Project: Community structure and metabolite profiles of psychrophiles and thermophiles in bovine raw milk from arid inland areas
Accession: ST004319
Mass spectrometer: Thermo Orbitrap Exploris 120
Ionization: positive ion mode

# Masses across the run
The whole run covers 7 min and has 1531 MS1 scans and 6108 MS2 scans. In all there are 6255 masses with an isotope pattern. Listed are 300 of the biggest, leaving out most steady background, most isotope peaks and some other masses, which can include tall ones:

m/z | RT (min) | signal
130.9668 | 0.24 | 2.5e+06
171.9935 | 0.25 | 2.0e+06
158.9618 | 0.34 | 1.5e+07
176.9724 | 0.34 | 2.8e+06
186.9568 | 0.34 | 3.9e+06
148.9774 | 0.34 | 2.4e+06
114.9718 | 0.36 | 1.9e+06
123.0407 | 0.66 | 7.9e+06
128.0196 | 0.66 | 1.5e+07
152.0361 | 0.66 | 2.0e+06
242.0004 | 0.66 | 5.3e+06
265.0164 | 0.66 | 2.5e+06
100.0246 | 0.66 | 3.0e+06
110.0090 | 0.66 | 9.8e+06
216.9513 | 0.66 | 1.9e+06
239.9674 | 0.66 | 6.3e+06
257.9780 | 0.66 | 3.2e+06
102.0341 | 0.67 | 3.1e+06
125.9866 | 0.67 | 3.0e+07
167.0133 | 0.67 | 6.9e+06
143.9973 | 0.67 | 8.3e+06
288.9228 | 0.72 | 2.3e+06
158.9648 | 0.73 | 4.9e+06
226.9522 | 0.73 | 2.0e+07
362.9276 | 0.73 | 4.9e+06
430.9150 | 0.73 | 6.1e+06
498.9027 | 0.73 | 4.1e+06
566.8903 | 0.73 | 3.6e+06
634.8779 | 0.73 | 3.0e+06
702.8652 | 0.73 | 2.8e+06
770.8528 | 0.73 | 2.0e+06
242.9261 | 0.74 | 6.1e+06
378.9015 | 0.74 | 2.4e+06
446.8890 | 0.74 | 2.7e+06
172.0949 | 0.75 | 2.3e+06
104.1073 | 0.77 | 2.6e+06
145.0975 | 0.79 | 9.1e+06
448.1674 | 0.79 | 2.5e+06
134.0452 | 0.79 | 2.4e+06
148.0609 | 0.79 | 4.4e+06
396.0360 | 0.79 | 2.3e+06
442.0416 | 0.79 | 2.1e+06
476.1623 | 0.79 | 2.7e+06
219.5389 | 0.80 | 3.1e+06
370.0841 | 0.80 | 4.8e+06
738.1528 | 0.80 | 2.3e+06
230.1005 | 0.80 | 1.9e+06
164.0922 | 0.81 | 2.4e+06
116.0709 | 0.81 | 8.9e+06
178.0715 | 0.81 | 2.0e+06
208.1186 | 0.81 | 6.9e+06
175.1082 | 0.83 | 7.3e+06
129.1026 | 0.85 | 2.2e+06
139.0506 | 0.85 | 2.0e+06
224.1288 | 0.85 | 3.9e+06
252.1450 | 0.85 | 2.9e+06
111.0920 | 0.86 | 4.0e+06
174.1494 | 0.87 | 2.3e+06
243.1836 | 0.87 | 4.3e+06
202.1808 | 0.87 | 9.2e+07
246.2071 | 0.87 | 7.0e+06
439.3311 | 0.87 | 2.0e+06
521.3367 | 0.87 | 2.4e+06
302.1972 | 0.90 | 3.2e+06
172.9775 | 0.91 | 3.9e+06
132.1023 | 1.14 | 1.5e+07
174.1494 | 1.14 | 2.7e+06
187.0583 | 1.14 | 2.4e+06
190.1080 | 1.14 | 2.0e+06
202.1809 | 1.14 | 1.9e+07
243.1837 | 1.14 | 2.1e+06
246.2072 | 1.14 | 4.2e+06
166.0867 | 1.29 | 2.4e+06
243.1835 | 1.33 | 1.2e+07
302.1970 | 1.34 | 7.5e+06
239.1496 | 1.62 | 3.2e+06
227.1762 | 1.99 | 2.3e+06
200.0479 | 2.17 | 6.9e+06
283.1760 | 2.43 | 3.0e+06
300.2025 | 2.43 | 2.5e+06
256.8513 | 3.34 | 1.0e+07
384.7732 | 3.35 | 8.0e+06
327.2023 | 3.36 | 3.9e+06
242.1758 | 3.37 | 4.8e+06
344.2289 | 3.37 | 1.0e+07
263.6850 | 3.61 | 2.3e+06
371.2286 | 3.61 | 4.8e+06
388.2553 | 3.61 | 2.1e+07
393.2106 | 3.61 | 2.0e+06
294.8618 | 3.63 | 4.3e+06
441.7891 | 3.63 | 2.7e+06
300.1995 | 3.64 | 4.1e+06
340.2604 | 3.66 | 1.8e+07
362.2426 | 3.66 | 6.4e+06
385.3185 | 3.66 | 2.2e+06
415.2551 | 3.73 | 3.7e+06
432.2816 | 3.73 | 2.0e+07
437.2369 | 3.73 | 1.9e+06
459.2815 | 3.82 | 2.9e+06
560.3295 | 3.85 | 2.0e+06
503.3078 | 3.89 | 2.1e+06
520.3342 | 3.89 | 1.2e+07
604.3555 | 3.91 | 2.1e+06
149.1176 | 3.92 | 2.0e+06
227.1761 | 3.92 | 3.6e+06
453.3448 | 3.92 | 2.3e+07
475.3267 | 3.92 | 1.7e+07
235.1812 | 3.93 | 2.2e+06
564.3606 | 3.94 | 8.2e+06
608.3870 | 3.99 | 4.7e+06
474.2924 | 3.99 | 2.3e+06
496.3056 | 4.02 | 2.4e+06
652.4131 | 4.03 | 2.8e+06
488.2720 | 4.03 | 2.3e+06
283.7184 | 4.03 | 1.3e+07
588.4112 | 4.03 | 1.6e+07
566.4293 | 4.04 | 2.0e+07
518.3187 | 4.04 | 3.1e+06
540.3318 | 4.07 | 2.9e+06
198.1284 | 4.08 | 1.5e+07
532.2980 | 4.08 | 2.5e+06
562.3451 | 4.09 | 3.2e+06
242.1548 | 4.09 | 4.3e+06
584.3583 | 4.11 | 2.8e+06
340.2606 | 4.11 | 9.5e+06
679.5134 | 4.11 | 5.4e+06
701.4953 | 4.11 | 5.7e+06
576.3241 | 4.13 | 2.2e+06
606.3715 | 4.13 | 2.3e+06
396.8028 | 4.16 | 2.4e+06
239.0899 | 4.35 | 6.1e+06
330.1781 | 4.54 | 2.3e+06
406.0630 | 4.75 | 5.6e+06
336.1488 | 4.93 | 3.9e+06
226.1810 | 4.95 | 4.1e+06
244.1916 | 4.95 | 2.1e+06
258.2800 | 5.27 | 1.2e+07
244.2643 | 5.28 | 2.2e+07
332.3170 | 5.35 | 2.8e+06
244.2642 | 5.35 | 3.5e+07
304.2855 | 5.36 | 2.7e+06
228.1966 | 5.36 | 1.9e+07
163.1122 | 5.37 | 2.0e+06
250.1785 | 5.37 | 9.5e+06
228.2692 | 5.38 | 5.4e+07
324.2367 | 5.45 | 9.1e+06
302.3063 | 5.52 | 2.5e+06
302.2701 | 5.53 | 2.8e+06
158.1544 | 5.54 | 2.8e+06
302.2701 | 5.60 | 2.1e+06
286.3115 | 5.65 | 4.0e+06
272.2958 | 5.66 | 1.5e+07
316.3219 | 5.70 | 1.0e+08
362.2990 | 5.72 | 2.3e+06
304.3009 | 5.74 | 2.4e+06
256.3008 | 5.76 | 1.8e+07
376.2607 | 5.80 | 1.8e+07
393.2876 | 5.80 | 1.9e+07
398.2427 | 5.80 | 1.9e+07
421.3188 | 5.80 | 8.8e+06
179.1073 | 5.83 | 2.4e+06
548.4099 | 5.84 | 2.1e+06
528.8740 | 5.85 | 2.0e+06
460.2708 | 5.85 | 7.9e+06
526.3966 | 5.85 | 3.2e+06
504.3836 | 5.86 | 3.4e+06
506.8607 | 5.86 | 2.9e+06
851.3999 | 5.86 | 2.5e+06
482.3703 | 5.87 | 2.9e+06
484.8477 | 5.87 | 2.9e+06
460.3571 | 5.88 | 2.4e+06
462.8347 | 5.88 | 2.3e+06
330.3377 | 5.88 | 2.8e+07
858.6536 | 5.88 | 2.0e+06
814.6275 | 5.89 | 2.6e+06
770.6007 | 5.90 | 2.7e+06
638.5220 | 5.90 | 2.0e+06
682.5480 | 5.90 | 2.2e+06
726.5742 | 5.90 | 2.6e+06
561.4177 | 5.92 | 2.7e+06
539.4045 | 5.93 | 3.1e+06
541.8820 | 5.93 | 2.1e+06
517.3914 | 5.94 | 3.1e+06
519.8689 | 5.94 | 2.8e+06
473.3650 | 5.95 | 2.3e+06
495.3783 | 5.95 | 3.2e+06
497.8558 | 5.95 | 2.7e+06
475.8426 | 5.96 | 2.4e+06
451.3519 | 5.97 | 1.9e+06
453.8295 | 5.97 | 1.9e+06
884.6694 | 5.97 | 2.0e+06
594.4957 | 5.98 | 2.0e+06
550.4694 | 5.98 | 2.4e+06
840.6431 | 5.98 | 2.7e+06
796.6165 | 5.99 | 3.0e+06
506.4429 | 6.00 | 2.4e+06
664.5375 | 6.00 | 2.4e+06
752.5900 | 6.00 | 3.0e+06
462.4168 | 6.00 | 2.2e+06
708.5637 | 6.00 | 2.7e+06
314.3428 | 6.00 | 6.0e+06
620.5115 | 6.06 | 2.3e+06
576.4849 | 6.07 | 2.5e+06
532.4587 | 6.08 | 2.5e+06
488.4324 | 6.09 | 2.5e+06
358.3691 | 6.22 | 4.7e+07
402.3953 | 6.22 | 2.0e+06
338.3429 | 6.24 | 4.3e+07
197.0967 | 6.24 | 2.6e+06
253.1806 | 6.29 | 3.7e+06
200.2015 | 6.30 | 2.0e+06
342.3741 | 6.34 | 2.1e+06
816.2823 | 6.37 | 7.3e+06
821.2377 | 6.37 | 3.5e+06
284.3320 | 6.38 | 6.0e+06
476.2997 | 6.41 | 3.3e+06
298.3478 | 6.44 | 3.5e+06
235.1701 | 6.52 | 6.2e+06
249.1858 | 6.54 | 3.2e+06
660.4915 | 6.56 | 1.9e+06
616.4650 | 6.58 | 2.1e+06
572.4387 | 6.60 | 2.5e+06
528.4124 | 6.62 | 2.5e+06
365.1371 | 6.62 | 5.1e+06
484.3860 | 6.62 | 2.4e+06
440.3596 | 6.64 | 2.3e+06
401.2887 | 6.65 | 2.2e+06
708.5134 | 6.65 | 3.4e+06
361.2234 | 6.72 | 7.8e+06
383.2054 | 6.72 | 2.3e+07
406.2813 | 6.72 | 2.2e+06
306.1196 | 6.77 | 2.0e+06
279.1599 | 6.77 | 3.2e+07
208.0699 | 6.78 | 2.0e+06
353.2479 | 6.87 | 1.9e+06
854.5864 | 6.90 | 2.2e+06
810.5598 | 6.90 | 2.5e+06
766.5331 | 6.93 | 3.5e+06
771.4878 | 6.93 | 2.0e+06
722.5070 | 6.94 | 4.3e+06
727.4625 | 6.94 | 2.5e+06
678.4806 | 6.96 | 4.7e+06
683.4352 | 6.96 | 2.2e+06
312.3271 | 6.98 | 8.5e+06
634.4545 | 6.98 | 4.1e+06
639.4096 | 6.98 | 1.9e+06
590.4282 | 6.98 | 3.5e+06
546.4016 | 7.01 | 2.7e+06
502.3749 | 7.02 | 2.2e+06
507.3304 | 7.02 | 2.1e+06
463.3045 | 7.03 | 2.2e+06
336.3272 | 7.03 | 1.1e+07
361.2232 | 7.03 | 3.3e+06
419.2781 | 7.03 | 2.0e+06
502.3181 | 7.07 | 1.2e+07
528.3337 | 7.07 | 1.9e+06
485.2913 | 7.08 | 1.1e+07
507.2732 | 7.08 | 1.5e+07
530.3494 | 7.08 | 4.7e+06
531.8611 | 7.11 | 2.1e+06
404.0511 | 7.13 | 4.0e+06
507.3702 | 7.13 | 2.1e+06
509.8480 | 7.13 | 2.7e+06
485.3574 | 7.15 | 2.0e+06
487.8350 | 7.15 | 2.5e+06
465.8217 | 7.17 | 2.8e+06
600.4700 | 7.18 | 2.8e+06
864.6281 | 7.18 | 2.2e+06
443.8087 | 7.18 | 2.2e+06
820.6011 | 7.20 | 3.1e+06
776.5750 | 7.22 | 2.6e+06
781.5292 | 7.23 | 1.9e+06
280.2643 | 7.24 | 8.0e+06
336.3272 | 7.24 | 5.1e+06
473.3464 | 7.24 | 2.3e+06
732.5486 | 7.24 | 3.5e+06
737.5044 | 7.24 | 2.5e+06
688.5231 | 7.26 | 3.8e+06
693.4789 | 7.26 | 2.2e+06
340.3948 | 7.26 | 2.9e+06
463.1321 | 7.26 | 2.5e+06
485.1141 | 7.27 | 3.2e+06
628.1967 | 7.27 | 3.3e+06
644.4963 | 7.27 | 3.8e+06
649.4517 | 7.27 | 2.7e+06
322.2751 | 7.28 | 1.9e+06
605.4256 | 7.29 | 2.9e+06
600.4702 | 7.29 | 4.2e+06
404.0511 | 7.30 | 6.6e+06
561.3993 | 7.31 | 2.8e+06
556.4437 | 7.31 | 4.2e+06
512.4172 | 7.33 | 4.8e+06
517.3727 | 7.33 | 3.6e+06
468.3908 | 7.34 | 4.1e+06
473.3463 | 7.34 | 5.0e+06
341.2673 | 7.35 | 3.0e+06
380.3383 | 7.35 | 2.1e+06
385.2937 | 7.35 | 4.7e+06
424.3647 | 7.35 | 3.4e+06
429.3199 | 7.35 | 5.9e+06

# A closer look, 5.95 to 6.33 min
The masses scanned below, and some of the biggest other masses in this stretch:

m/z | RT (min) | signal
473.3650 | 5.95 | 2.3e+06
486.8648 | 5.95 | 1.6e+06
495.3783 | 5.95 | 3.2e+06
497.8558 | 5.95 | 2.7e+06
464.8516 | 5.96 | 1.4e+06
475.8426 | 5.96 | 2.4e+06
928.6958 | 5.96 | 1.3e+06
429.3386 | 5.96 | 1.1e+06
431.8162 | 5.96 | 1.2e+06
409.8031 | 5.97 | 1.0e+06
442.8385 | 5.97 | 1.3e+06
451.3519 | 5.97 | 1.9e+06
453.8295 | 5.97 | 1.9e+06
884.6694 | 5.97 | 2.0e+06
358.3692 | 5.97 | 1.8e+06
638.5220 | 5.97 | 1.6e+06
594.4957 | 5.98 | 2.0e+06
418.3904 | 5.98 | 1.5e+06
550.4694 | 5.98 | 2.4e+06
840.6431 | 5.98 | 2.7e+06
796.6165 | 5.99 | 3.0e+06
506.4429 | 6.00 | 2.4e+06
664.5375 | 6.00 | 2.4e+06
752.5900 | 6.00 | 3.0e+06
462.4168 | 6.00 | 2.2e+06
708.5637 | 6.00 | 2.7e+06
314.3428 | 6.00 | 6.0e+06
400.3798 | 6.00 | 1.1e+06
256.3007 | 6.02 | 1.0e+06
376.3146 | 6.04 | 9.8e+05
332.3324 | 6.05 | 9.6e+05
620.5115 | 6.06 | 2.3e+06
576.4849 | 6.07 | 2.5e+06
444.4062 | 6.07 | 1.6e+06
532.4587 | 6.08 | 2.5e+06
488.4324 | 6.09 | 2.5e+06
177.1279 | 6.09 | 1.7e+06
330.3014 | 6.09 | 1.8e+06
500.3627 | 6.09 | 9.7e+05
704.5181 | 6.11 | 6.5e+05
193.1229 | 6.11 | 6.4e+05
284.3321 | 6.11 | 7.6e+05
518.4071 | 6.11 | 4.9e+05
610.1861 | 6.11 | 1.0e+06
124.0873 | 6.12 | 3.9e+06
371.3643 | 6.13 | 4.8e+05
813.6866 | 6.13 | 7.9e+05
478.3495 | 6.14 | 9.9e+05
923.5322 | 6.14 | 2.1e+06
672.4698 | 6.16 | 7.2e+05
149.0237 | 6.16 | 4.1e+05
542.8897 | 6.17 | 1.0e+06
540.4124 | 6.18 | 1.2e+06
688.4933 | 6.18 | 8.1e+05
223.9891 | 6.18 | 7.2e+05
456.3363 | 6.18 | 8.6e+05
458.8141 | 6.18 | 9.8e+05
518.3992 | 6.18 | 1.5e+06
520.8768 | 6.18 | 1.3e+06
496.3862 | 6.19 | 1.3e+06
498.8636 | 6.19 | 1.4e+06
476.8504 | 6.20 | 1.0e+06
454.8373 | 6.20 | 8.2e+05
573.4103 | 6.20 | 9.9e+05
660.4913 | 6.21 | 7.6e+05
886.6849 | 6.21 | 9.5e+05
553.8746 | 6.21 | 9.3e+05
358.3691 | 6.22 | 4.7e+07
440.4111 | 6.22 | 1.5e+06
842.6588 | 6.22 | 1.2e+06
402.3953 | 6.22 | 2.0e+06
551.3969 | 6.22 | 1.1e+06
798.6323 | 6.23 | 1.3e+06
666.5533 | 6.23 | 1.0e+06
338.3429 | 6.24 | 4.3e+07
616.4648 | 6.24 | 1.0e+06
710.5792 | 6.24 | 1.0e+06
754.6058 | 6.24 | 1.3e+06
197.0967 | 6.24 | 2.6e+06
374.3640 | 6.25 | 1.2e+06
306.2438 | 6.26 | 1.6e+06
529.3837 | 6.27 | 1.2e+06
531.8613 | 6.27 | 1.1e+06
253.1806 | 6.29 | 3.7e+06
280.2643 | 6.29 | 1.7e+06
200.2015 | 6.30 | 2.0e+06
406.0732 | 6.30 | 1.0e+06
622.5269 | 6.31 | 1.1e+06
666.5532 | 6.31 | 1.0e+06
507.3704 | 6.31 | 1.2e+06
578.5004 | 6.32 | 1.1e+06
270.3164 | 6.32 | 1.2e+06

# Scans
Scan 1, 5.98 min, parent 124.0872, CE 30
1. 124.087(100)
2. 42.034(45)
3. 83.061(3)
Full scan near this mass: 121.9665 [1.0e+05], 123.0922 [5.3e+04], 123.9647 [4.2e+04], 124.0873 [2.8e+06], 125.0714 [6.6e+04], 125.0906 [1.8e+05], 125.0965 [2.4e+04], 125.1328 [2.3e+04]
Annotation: C6H10N3+; most likely C6H9N3 as [M+H]+. No structure assigned.
Fragment ions: 124.087 C6H10N3+ (precursor); 83.061 C4H7N2+; 42.034 C2H4N+
Candidates for C6H9N3 [M+H]+, with the chance of each: 2,4,6-trimethyl-1,3,5-triazine, Cc1nc(C)nc(C)n1: 0.43; 3,3'-Iminobispropanenitrile, N#CCCNCCC#N: 0.10; 2,5-dimethylpyrimidin-4-amine, Cc1ncc(C)c(N)n1: 0.03; something else: 0.44

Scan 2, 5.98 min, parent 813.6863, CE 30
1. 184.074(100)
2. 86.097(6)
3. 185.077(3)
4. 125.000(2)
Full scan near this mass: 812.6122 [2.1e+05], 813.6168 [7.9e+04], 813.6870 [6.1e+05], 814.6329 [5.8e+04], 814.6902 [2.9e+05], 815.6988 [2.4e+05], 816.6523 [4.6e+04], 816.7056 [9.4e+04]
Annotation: Lipid: SM 42:2;O2 (C47H93N2O6P, [M+H]+).
Fragment ions: 184.074 C5H15NO4P+; 86.097 C5H12N+

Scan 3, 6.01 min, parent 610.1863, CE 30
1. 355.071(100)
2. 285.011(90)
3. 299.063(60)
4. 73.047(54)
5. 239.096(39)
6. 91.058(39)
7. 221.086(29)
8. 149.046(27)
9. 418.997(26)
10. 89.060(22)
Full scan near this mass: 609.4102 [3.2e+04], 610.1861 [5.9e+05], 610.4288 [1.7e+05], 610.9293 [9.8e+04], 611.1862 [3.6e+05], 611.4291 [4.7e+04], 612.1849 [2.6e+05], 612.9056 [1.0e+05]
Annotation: Low-mass fragments fit 89.060 C4H9O2+.

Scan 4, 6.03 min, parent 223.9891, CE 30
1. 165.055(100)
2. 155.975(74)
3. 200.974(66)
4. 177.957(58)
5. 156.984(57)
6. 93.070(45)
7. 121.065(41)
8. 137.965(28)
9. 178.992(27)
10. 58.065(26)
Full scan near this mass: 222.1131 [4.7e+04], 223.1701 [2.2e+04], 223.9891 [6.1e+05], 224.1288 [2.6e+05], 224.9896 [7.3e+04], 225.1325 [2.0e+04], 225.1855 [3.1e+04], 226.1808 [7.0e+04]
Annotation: Reads as inorganic or metal-containing ion. This scan alone may not settle the call.

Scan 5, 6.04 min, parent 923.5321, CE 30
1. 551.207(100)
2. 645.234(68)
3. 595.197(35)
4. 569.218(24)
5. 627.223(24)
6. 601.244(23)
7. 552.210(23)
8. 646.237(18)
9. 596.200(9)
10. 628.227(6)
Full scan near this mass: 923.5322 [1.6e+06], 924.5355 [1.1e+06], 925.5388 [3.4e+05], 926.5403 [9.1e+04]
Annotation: Best ion formula, uncertain: C55H72N4NaO7+.
Fragment ions: 645.234 C35H34N4NaO7+; 627.223 C35H32N4NaO6+; 601.244 C34H34N4NaO5+; 595.197 C34H28N4NaO5+; 569.218 C33H30N4NaO4+

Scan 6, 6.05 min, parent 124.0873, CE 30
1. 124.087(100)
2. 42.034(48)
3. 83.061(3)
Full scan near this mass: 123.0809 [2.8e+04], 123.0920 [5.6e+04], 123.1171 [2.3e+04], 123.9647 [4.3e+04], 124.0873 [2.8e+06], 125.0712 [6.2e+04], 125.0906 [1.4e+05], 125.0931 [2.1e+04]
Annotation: C6H10N3+; most likely C6H9N3 as [M+H]+. No structure assigned.
Fragment ions: 124.087 C6H10N3+ (precursor); 83.061 C4H7N2+; 42.034 C2H4N+
Candidates for C6H9N3 [M+H]+, with the chance of each: 2,4,6-trimethyl-1,3,5-triazine, Cc1nc(C)nc(C)n1: 0.43; 3,3'-Iminobispropanenitrile, N#CCCNCCC#N: 0.10; 2,5-dimethylpyrimidin-4-amine, Cc1ncc(C)c(N)n1: 0.03; something else: 0.44

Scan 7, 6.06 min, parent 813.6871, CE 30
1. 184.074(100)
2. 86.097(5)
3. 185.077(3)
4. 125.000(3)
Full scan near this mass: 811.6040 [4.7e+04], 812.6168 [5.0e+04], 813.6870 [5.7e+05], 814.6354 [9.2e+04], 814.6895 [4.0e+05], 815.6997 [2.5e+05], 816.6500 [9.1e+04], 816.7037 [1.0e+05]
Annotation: Lipid: SM 42:2;O2 (C47H93N2O6P, [M+H]+).
Fragment ions: 184.074 C5H15NO4P+; 86.097 C5H12N+

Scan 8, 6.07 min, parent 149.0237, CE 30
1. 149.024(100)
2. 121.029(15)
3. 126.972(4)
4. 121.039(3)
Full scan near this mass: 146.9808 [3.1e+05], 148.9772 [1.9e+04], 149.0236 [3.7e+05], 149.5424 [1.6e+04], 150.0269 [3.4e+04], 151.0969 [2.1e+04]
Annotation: Composition C8H5O3+; not identified further. May be an in-source fragment.
Fragment ions: 149.024 C8H5O3+ (precursor); 121.029 C7H5O2+

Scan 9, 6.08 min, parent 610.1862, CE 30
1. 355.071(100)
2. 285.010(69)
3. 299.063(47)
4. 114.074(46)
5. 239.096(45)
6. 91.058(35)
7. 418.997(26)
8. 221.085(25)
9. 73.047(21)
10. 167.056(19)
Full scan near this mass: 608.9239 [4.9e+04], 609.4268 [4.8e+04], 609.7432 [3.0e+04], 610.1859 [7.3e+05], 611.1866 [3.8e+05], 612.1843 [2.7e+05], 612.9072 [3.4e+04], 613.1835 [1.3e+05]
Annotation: No annotation.

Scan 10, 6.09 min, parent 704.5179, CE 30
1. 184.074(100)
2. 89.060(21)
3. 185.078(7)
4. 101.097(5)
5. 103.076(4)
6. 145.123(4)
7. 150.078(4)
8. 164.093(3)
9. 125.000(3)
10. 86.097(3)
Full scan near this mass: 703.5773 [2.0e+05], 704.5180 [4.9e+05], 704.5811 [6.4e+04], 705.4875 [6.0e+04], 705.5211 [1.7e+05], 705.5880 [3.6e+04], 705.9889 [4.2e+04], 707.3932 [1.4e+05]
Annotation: Low-mass fragments fit 101.097 C6H13O+, 89.060 C4H9O2+.

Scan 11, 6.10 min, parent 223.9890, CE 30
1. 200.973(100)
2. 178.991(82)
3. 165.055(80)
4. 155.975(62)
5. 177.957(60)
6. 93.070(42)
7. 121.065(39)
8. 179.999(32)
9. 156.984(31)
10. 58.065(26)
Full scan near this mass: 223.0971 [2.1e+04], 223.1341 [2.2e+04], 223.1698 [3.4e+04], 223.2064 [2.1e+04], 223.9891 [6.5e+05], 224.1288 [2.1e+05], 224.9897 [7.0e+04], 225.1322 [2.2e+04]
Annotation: Reads as inorganic or metal-containing ion. This scan alone may not settle the call.

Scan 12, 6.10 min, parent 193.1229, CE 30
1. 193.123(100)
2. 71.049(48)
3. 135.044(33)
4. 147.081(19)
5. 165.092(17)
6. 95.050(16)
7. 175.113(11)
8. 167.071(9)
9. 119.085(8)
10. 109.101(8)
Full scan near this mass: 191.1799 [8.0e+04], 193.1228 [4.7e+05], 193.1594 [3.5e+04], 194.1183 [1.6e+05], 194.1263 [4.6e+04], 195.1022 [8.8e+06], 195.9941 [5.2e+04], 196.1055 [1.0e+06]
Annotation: Composition C12H17O2+; not identified further.
Fragment ions: 193.123 C12H17O2+ (precursor); 175.113 C12H15O+; 165.092 C10H13O2+; 147.081 C10H11O+; 135.044 C8H7O2+; 119.085 C9H11+; 109.101 C8H13+; 95.050 C6H7O+; 71.049 C4H7O+

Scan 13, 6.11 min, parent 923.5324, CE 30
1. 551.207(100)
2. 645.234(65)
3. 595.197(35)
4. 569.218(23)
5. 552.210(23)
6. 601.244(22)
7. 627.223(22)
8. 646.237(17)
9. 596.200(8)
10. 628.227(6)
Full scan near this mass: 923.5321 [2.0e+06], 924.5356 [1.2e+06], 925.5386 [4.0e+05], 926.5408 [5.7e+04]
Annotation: Best ion formula, uncertain: C55H72N4NaO7+.
Fragment ions: 645.234 C35H34N4NaO7+; 627.223 C35H32N4NaO6+; 601.244 C34H34N4NaO5+; 595.197 C34H28N4NaO5+; 569.218 C33H30N4NaO4+

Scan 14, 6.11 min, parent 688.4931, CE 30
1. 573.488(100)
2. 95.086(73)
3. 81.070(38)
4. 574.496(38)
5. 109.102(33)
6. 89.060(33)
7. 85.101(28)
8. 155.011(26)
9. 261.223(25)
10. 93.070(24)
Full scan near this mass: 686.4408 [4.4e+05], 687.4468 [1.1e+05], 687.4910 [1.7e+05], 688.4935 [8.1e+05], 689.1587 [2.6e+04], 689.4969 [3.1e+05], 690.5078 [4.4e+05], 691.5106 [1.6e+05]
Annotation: Composition C37H71NO8P+; not identified further. Likely class: Glycerophospholipids.
Fragment ions: 155.011 C3H8O5P+; 109.102 C8H13+; 95.086 C7H11+; 93.070 C7H9+; 85.101 C6H13+; 81.070 C6H9+

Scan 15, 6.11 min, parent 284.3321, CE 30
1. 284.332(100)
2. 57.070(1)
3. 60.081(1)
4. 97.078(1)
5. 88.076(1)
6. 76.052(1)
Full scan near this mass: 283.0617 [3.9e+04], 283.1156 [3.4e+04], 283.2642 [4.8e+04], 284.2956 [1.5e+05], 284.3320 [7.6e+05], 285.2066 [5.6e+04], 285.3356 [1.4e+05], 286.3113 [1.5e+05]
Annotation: Composition C19H42N+; not identified further.

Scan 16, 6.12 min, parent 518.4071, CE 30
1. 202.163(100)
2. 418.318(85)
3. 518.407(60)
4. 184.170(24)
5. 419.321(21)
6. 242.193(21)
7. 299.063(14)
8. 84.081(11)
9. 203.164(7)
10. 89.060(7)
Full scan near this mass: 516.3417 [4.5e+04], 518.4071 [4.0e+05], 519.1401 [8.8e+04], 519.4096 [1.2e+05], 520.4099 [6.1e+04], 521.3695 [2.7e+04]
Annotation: Low-mass fragments fit 89.060 C4H9O2+, 84.081 C5H10N+.

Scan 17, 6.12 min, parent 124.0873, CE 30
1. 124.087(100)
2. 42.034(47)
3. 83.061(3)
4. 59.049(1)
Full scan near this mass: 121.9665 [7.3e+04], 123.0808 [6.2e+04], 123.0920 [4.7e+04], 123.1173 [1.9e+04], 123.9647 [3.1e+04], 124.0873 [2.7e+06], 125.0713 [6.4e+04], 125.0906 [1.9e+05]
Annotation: C6H10N3+; most likely C6H9N3 as [M+H]+. No structure assigned.
Fragment ions: 124.087 C6H10N3+ (precursor); 83.061 C4H7N2+; 42.034 C2H4N+
Candidates for C6H9N3 [M+H]+, with the chance of each: 2,4,6-trimethyl-1,3,5-triazine, Cc1nc(C)nc(C)n1: 0.43; 3,3'-Iminobispropanenitrile, N#CCCNCCC#N: 0.10; 2,5-dimethylpyrimidin-4-amine, Cc1ncc(C)c(N)n1: 0.03; something else: 0.44

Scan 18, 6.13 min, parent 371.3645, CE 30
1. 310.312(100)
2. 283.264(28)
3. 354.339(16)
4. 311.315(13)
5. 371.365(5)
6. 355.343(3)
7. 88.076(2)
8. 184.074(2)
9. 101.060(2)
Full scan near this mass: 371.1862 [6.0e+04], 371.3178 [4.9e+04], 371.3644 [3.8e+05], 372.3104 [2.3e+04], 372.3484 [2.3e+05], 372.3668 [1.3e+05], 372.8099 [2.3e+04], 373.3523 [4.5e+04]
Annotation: C22H47N2O2+; most likely C22H46N2O2 as [M+H]+. No structure assigned.
Fragment ions: 371.365 C22H47N2O2+ (precursor); 310.312 C20H40NO+; 283.264 C18H35O2+

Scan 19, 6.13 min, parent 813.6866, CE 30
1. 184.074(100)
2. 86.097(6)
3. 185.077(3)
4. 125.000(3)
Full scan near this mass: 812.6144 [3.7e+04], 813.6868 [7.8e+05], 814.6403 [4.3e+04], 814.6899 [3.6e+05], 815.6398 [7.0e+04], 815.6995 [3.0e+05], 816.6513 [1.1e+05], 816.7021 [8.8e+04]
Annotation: [M+H]+ of SM 42:2;O2, C47H93N2O6P.
Fragment ions: 184.074 C5H15NO4P+; 86.097 C5H12N+

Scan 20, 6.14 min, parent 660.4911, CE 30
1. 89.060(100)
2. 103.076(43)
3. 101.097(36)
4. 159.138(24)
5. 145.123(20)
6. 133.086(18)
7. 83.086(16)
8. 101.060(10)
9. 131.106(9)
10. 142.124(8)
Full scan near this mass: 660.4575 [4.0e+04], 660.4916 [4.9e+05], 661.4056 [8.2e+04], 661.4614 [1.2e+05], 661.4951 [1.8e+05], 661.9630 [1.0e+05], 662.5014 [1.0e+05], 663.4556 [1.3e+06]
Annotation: Tentatively CCCCCCCCOCCCCOCCOCCOCCOCCOCCOCCOCCOCCOCCOCCO or a related isomer (C32H66O12, [M+NH4]+).
Fragment ions: 159.138 C9H19O2+; 145.123 C8H17O2+; 133.086 C6H13O3+; 131.106 C7H15O2+; 103.076 C5H11O2+; 101.097 C6H13O+; 101.060 C5H9O2+; 89.060 C4H9O2+; 83.086 C6H11+

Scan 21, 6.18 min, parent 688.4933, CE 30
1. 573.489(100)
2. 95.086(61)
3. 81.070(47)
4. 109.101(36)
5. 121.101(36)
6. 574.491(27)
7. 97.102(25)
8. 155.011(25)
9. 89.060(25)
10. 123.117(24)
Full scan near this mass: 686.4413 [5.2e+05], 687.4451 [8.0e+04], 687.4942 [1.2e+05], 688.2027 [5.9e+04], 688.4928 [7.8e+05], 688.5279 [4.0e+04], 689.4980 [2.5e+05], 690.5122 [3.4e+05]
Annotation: Composition C37H71NO8P+; not identified further.
Fragment ions: 155.011 C3H8O5P+; 123.117 C9H15+; 121.101 C9H13+; 109.101 C8H13+; 97.102 C7H13+; 95.086 C7H11+; 81.070 C6H9+

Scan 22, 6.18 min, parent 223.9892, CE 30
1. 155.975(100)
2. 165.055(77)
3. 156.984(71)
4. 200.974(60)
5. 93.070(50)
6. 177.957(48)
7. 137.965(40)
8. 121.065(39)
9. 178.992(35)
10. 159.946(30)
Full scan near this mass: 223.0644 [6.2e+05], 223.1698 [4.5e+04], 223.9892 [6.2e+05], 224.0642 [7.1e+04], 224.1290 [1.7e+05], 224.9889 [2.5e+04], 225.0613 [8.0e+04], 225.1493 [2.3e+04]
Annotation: Reads as inorganic or metal-containing ion. This scan alone may not settle the call.

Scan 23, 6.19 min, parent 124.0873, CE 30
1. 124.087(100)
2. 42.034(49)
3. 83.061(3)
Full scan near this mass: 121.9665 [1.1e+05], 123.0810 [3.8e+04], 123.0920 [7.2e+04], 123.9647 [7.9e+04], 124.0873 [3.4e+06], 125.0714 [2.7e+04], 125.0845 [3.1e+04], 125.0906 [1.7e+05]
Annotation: C6H10N3+; most likely C6H9N3 as [M+H]+. No structure assigned.
Fragment ions: 124.087 C6H10N3+ (precursor); 83.061 C4H7N2+; 42.034 C2H4N+
Candidates for C6H9N3 [M+H]+, with the chance of each: 2,4,6-trimethyl-1,3,5-triazine, Cc1nc(C)nc(C)n1: 0.43; 3,3'-Iminobispropanenitrile, N#CCCNCCC#N: 0.10; 2,5-dimethylpyrimidin-4-amine, Cc1ncc(C)c(N)n1: 0.03; something else: 0.44

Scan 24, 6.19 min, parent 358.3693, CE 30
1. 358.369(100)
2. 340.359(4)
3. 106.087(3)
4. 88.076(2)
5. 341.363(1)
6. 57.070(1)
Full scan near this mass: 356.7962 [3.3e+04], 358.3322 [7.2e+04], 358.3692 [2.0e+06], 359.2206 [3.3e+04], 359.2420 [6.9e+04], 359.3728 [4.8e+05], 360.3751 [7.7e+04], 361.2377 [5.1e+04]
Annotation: Composition C22H48NO2+; not identified further.
Fragment ions: 358.369 C22H48NO2+ (precursor); 340.359 C22H46NO+; 57.070 C4H9+

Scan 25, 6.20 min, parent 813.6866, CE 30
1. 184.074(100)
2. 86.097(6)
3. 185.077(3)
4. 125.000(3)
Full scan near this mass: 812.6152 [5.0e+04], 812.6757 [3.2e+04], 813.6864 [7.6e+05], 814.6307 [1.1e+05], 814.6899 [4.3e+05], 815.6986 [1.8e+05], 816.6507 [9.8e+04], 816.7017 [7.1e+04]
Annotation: Lipid: SM 42:2;O2 (C47H93N2O6P, [M+H]+).
Fragment ions: 184.074 C5H15NO4P+; 86.097 C5H12N+

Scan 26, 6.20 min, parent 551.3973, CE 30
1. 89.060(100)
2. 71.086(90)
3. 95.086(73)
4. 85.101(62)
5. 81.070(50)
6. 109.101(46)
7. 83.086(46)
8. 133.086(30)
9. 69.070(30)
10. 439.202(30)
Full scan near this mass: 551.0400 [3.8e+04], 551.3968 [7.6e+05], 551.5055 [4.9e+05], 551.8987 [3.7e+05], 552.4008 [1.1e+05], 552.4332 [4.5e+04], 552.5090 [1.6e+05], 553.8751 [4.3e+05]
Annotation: Reads as multiply charged ion. Another ion of the same compound would help confirm this. The spectrum may be mixed.

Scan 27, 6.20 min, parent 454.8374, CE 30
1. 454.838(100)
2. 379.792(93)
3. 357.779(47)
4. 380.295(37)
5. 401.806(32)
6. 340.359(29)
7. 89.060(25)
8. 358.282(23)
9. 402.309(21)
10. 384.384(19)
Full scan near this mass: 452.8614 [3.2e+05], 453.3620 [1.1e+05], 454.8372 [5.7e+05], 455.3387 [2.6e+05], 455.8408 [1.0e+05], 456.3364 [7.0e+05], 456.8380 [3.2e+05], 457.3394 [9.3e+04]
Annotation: Reads as multiply charged ion. Another ion of the same compound would help confirm this.

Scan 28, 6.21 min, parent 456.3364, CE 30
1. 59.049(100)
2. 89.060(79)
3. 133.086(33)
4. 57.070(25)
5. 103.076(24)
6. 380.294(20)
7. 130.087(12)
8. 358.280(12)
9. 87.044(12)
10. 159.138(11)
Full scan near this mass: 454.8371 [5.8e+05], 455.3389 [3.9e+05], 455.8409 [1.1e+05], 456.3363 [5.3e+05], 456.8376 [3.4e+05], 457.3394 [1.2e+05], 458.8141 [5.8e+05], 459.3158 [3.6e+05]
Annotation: Reads as multiply charged ion. Another ion of the same compound would help confirm this.

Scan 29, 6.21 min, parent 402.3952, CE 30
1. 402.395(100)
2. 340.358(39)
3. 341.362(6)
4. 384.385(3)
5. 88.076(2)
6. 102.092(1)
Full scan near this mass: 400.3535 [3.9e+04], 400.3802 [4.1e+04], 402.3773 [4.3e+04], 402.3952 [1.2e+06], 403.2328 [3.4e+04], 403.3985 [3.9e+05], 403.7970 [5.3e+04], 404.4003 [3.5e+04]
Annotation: Tentatively 2-[2-(2-hydroxyethoxy)ethyl-octadecylamino]ethanol, CCCCCCCCCCCCCCCCCCN(CCO)CCOCCO or a related isomer (C24H51NO3, [M+H]+).
Fragment ions: 402.395 C24H52NO3+ (precursor); 384.385 C24H50NO2+; 340.358 C22H46NO+; 88.076 C4H10NO+

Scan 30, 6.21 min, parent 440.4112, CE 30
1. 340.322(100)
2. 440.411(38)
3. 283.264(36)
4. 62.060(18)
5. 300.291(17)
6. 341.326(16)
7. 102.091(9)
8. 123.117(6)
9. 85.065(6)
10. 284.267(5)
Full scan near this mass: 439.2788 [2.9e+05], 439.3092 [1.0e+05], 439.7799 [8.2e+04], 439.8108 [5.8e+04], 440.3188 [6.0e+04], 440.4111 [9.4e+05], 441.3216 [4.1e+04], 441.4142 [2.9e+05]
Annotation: C27H54NO3+; most likely C27H53NO3 as [M+H]+. No structure assigned.
Fragment ions: 440.411 C27H54NO3+ (precursor); 340.322 C21H42NO2+; 300.291 C18H38NO2+; 283.264 C18H35O2+; 123.117 C9H15+; 102.091 C5H12NO+; 85.065 C5H9O+; 62.060 C2H8NO+
Candidates for C27H53NO3 [M+H]+, with the chance of each: CCCCCCCCCCCCCCCC(=O)OCCN1C(C)(C)CC(O)CC1(C)C (in silico): 0.20; something else: 0.80

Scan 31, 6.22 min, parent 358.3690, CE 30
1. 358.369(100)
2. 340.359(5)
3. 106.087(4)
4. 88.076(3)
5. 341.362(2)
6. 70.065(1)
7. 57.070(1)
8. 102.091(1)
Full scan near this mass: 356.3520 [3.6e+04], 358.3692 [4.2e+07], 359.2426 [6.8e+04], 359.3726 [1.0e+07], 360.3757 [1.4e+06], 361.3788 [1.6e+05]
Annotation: Composition C22H48NO2+; not identified further.
Fragment ions: 358.369 C22H48NO2+ (precursor); 340.359 C22H46NO+; 57.070 C4H9+

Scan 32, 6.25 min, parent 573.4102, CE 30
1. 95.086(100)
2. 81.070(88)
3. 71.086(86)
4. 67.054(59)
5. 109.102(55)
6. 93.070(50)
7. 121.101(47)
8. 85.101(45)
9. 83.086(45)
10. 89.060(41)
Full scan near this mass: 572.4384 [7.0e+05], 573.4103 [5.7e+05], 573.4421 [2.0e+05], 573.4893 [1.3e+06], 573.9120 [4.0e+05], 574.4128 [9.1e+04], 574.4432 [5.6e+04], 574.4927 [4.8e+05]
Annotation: Low-mass fragments fit 121.101 C9H13+, 109.102 C8H13+, 95.086 C7H11+, 93.070 C7H9+, 89.060 C4H9O2+, 85.101 C6H13+, 83.086 C6H11+, 81.070 C6H9+, 71.086 C5H11+, 67.054 C5H7+. The spectrum may be mixed.

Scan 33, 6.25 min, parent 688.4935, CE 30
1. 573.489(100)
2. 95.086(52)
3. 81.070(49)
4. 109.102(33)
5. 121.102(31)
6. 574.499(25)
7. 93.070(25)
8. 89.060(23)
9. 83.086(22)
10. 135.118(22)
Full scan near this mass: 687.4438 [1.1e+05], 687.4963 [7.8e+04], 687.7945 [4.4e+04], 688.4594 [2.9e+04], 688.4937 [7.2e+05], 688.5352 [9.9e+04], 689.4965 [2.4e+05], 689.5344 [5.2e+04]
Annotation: Composition C37H71NO8P+; not identified further.
Fragment ions: 574.499 C33H69NO4P+; 135.118 C10H15+; 121.102 C9H13+; 109.102 C8H13+; 95.086 C7H11+; 93.070 C7H9+; 83.086 C6H11+; 81.070 C6H9+

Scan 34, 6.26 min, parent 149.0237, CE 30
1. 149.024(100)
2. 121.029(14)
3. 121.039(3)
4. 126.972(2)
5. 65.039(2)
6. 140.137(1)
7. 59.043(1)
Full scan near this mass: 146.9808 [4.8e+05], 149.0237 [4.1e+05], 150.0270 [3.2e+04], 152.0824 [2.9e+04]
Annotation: Composition C8H5O3+; not identified further.
Fragment ions: 149.024 C8H5O3+ (precursor); 121.029 C7H5O2+; 65.039 C5H5+

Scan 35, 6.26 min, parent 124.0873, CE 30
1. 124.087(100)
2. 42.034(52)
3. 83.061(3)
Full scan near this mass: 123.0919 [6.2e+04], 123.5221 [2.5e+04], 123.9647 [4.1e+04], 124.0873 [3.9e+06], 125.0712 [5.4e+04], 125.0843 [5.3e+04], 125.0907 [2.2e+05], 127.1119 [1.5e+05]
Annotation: C6H10N3+; most likely C6H9N3 as [M+H]+. No structure assigned.
Fragment ions: 124.087 C6H10N3+ (precursor); 83.061 C4H7N2+; 42.034 C2H4N+
Candidates for C6H9N3 [M+H]+, with the chance of each: 2,4,6-trimethyl-1,3,5-triazine, Cc1nc(C)nc(C)n1: 0.43; 3,3'-Iminobispropanenitrile, N#CCCNCCC#N: 0.10; 2,5-dimethylpyrimidin-4-amine, Cc1ncc(C)c(N)n1: 0.03; something else: 0.44

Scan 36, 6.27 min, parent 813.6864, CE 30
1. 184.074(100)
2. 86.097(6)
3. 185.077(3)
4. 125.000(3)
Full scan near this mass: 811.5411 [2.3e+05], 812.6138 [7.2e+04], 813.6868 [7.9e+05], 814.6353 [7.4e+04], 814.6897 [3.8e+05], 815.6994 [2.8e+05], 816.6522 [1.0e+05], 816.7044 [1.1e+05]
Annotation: [M+H]+ of SM 42:2;O2, C47H93N2O6P.
Fragment ions: 184.074 C5H15NO4P+; 86.097 C5H12N+

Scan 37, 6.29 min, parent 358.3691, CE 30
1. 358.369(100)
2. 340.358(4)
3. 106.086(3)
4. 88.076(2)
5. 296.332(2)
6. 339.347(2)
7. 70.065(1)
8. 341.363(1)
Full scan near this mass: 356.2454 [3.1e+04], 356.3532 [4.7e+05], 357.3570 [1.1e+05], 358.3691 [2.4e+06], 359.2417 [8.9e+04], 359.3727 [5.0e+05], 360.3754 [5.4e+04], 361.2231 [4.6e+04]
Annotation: Composition C22H48NO2+; not identified further.
Fragment ions: 358.369 C22H48NO2+ (precursor); 340.358 C22H46NO+; 296.332 C20H42N+

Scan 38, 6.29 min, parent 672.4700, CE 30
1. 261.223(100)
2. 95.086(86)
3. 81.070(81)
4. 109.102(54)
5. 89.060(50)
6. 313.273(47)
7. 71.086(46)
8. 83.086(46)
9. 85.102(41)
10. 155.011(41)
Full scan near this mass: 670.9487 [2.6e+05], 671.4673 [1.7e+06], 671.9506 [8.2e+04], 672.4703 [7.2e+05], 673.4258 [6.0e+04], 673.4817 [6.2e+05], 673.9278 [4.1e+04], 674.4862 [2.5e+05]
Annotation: Likely the lipid PA 34:3 (C37H67O8P, [M+H]+). What was isolated is the M+1 isotope of that ion.

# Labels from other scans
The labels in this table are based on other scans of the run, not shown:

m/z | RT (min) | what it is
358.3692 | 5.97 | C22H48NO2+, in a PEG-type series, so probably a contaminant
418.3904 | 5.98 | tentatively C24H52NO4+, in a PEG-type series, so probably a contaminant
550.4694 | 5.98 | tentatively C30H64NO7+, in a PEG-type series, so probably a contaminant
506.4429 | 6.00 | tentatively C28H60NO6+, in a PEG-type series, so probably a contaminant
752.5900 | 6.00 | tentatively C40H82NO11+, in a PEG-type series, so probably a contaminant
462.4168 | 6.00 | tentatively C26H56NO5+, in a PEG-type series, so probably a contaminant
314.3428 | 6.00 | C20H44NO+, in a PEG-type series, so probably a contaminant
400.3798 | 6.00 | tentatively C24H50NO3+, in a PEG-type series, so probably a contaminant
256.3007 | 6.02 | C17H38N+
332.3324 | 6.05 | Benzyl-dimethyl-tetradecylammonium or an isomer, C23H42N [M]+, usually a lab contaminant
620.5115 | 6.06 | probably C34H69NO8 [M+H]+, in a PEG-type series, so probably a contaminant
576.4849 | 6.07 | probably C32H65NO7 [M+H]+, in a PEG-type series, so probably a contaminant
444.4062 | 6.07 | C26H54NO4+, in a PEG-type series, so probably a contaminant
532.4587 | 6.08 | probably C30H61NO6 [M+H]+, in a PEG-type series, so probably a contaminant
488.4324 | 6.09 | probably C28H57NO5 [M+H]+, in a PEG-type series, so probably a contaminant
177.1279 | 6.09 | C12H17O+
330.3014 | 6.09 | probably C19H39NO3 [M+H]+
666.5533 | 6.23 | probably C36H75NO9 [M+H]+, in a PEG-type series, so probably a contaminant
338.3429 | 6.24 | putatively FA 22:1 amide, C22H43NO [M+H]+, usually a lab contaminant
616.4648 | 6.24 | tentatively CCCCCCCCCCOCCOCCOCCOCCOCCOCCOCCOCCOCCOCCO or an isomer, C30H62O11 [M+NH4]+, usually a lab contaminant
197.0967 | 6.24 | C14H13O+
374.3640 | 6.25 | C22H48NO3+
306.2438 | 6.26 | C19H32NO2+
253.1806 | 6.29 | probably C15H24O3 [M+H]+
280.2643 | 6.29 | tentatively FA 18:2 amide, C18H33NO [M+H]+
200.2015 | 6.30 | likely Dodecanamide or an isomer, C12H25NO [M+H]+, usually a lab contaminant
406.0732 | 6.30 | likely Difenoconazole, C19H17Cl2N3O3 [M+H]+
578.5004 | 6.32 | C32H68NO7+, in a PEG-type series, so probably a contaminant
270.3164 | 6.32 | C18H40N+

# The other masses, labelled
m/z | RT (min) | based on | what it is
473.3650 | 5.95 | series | probably a PEG-type polymer or detergent, in a series with steps of C2H4O
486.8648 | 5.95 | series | probably a PEG-type polymer or detergent, in a series with steps of C2H4O
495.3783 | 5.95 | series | probably a PEG-type polymer or detergent, in a series with steps of C2H4O
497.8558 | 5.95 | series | probably a PEG-type polymer or detergent, in a series with steps of C2H4O
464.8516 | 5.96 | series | probably a PEG-type polymer or detergent, in a series with steps of C2H4O
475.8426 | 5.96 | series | probably a PEG-type polymer or detergent, in a series with steps of C2H4O
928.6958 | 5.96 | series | probably a PEG-type polymer or detergent, in a series with steps of C2H4O
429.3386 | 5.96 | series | probably a PEG-type polymer or detergent, in a series with steps of C2H4O
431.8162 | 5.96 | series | probably a PEG-type polymer or detergent, in a series with steps of C2H4O
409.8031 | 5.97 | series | probably a PEG-type polymer or detergent, in a series with steps of C2H4O
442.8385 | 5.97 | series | probably a PEG-type polymer or detergent, in a series with steps of C2H4O
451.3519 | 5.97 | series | probably a PEG-type polymer or detergent, in a series with steps of C2H4O
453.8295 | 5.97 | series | probably a PEG-type polymer or detergent, in a series with steps of C2H4O
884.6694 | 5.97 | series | probably a PEG-type polymer or detergent, in a series with steps of C2H4O
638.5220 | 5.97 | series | probably a PEG-type polymer or detergent, in a series with steps of C2H4O
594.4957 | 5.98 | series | probably a PEG-type polymer or detergent, in a series with steps of C2H4O
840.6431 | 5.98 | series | probably a PEG-type polymer or detergent, in a series with steps of C2H4O
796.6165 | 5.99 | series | probably a PEG-type polymer or detergent, in a series with steps of C2H4O
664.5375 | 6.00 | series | probably a PEG-type polymer or detergent, in a series with steps of C2H4O
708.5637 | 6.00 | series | probably a PEG-type polymer or detergent, in a series with steps of C2H4O
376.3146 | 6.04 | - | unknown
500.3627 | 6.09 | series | probably a PEG-type polymer or detergent, in a series with steps of C2H4O
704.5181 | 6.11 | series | probably a PEG-type polymer or detergent, in a series with steps of C2H4O
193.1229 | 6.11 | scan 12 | C12H17O2+
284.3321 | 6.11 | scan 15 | probably C19H42N+
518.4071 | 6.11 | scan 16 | unknown
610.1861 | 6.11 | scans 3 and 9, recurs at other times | unknown (perhaps background, or a peak's tail)
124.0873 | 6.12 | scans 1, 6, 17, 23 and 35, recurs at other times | probably C6H9N3 [M+H]+ (perhaps background, or a peak's tail)
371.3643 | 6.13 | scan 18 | probably C22H46N2O2 [M+H]+
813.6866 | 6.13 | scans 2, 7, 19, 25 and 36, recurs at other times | SM 42:2;O2, C47H93N2O6P [M+H]+ (perhaps background, or a peak's tail)
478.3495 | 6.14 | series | probably a PEG-type polymer or detergent, in a series with steps of C2H4O
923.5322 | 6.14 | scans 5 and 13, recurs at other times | tentatively C55H72N4NaO7+ (perhaps background, or a peak's tail)
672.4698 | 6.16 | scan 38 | perhaps an isotope peak of C37H68O8P+
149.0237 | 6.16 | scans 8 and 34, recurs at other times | C8H5O3+ (perhaps background, or a peak's tail)
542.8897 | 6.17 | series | probably a PEG-type polymer or detergent, in a series with steps of C2H4O
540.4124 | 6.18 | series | probably a PEG-type polymer or detergent, in a series with steps of C2H4O
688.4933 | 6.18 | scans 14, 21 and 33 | C37H71NO8P+
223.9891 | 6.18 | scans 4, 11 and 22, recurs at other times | probably an inorganic or metal-containing ion (perhaps background, or a peak's tail)
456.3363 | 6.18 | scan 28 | probably a multiply charged ion, in a PEG-type series, so probably a contaminant
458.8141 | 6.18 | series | probably a PEG-type polymer or detergent, in a series with steps of C2H4O
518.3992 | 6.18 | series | probably a PEG-type polymer or detergent, in a series with steps of C2H4O
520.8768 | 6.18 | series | probably a PEG-type polymer or detergent, in a series with steps of C2H4O
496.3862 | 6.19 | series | probably a PEG-type polymer or detergent, in a series with steps of C2H4O
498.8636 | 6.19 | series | probably a PEG-type polymer or detergent, in a series with steps of C2H4O
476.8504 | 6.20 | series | probably a PEG-type polymer or detergent, in a series with steps of C2H4O
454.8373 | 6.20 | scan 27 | probably a multiply charged ion, in a PEG-type series, so probably a contaminant
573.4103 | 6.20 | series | probably a PEG-type polymer or detergent, in a series with steps of C2H4O
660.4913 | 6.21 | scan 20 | tentatively CCCCCCCCOCCCCOCCOCCOCCOCCOCCOCCOCCOCCOCCOCCO or an isomer, C32H66O12 [M+NH4]+, usually a lab contaminant
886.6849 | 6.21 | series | probably a PEG-type polymer or detergent, in a series with steps of C2H4O
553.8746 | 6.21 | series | probably a PEG-type polymer or detergent, in a series with steps of C2H4O
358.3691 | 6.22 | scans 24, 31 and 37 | C22H48NO2+, in a PEG-type series, so probably a contaminant
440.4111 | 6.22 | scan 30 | probably C27H53NO3 [M+H]+
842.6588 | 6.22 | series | probably a PEG-type polymer or detergent, in a series with steps of C2H4O
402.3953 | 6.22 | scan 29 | tentatively 2-[2-(2-hydroxyethoxy)ethyl-octadecylamino]ethanol or an isomer, C24H51NO3 [M+H]+, usually a lab contaminant
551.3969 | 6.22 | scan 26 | probably a multiply charged ion, in a PEG-type series, so probably a contaminant
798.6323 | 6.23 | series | probably a PEG-type polymer or detergent, in a series with steps of C2H4O
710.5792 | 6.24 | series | probably a PEG-type polymer or detergent, in a series with steps of C2H4O
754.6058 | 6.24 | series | probably a PEG-type polymer or detergent, in a series with steps of C2H4O
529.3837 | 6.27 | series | probably a PEG-type polymer or detergent, in a series with steps of C2H4O
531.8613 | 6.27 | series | probably a PEG-type polymer or detergent, in a series with steps of C2H4O
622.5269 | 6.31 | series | probably a PEG-type polymer or detergent, in a series with steps of C2H4O
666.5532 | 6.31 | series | probably a PEG-type polymer or detergent, in a series with steps of C2H4O
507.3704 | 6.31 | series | probably a PEG-type polymer or detergent, in a series with steps of C2H4O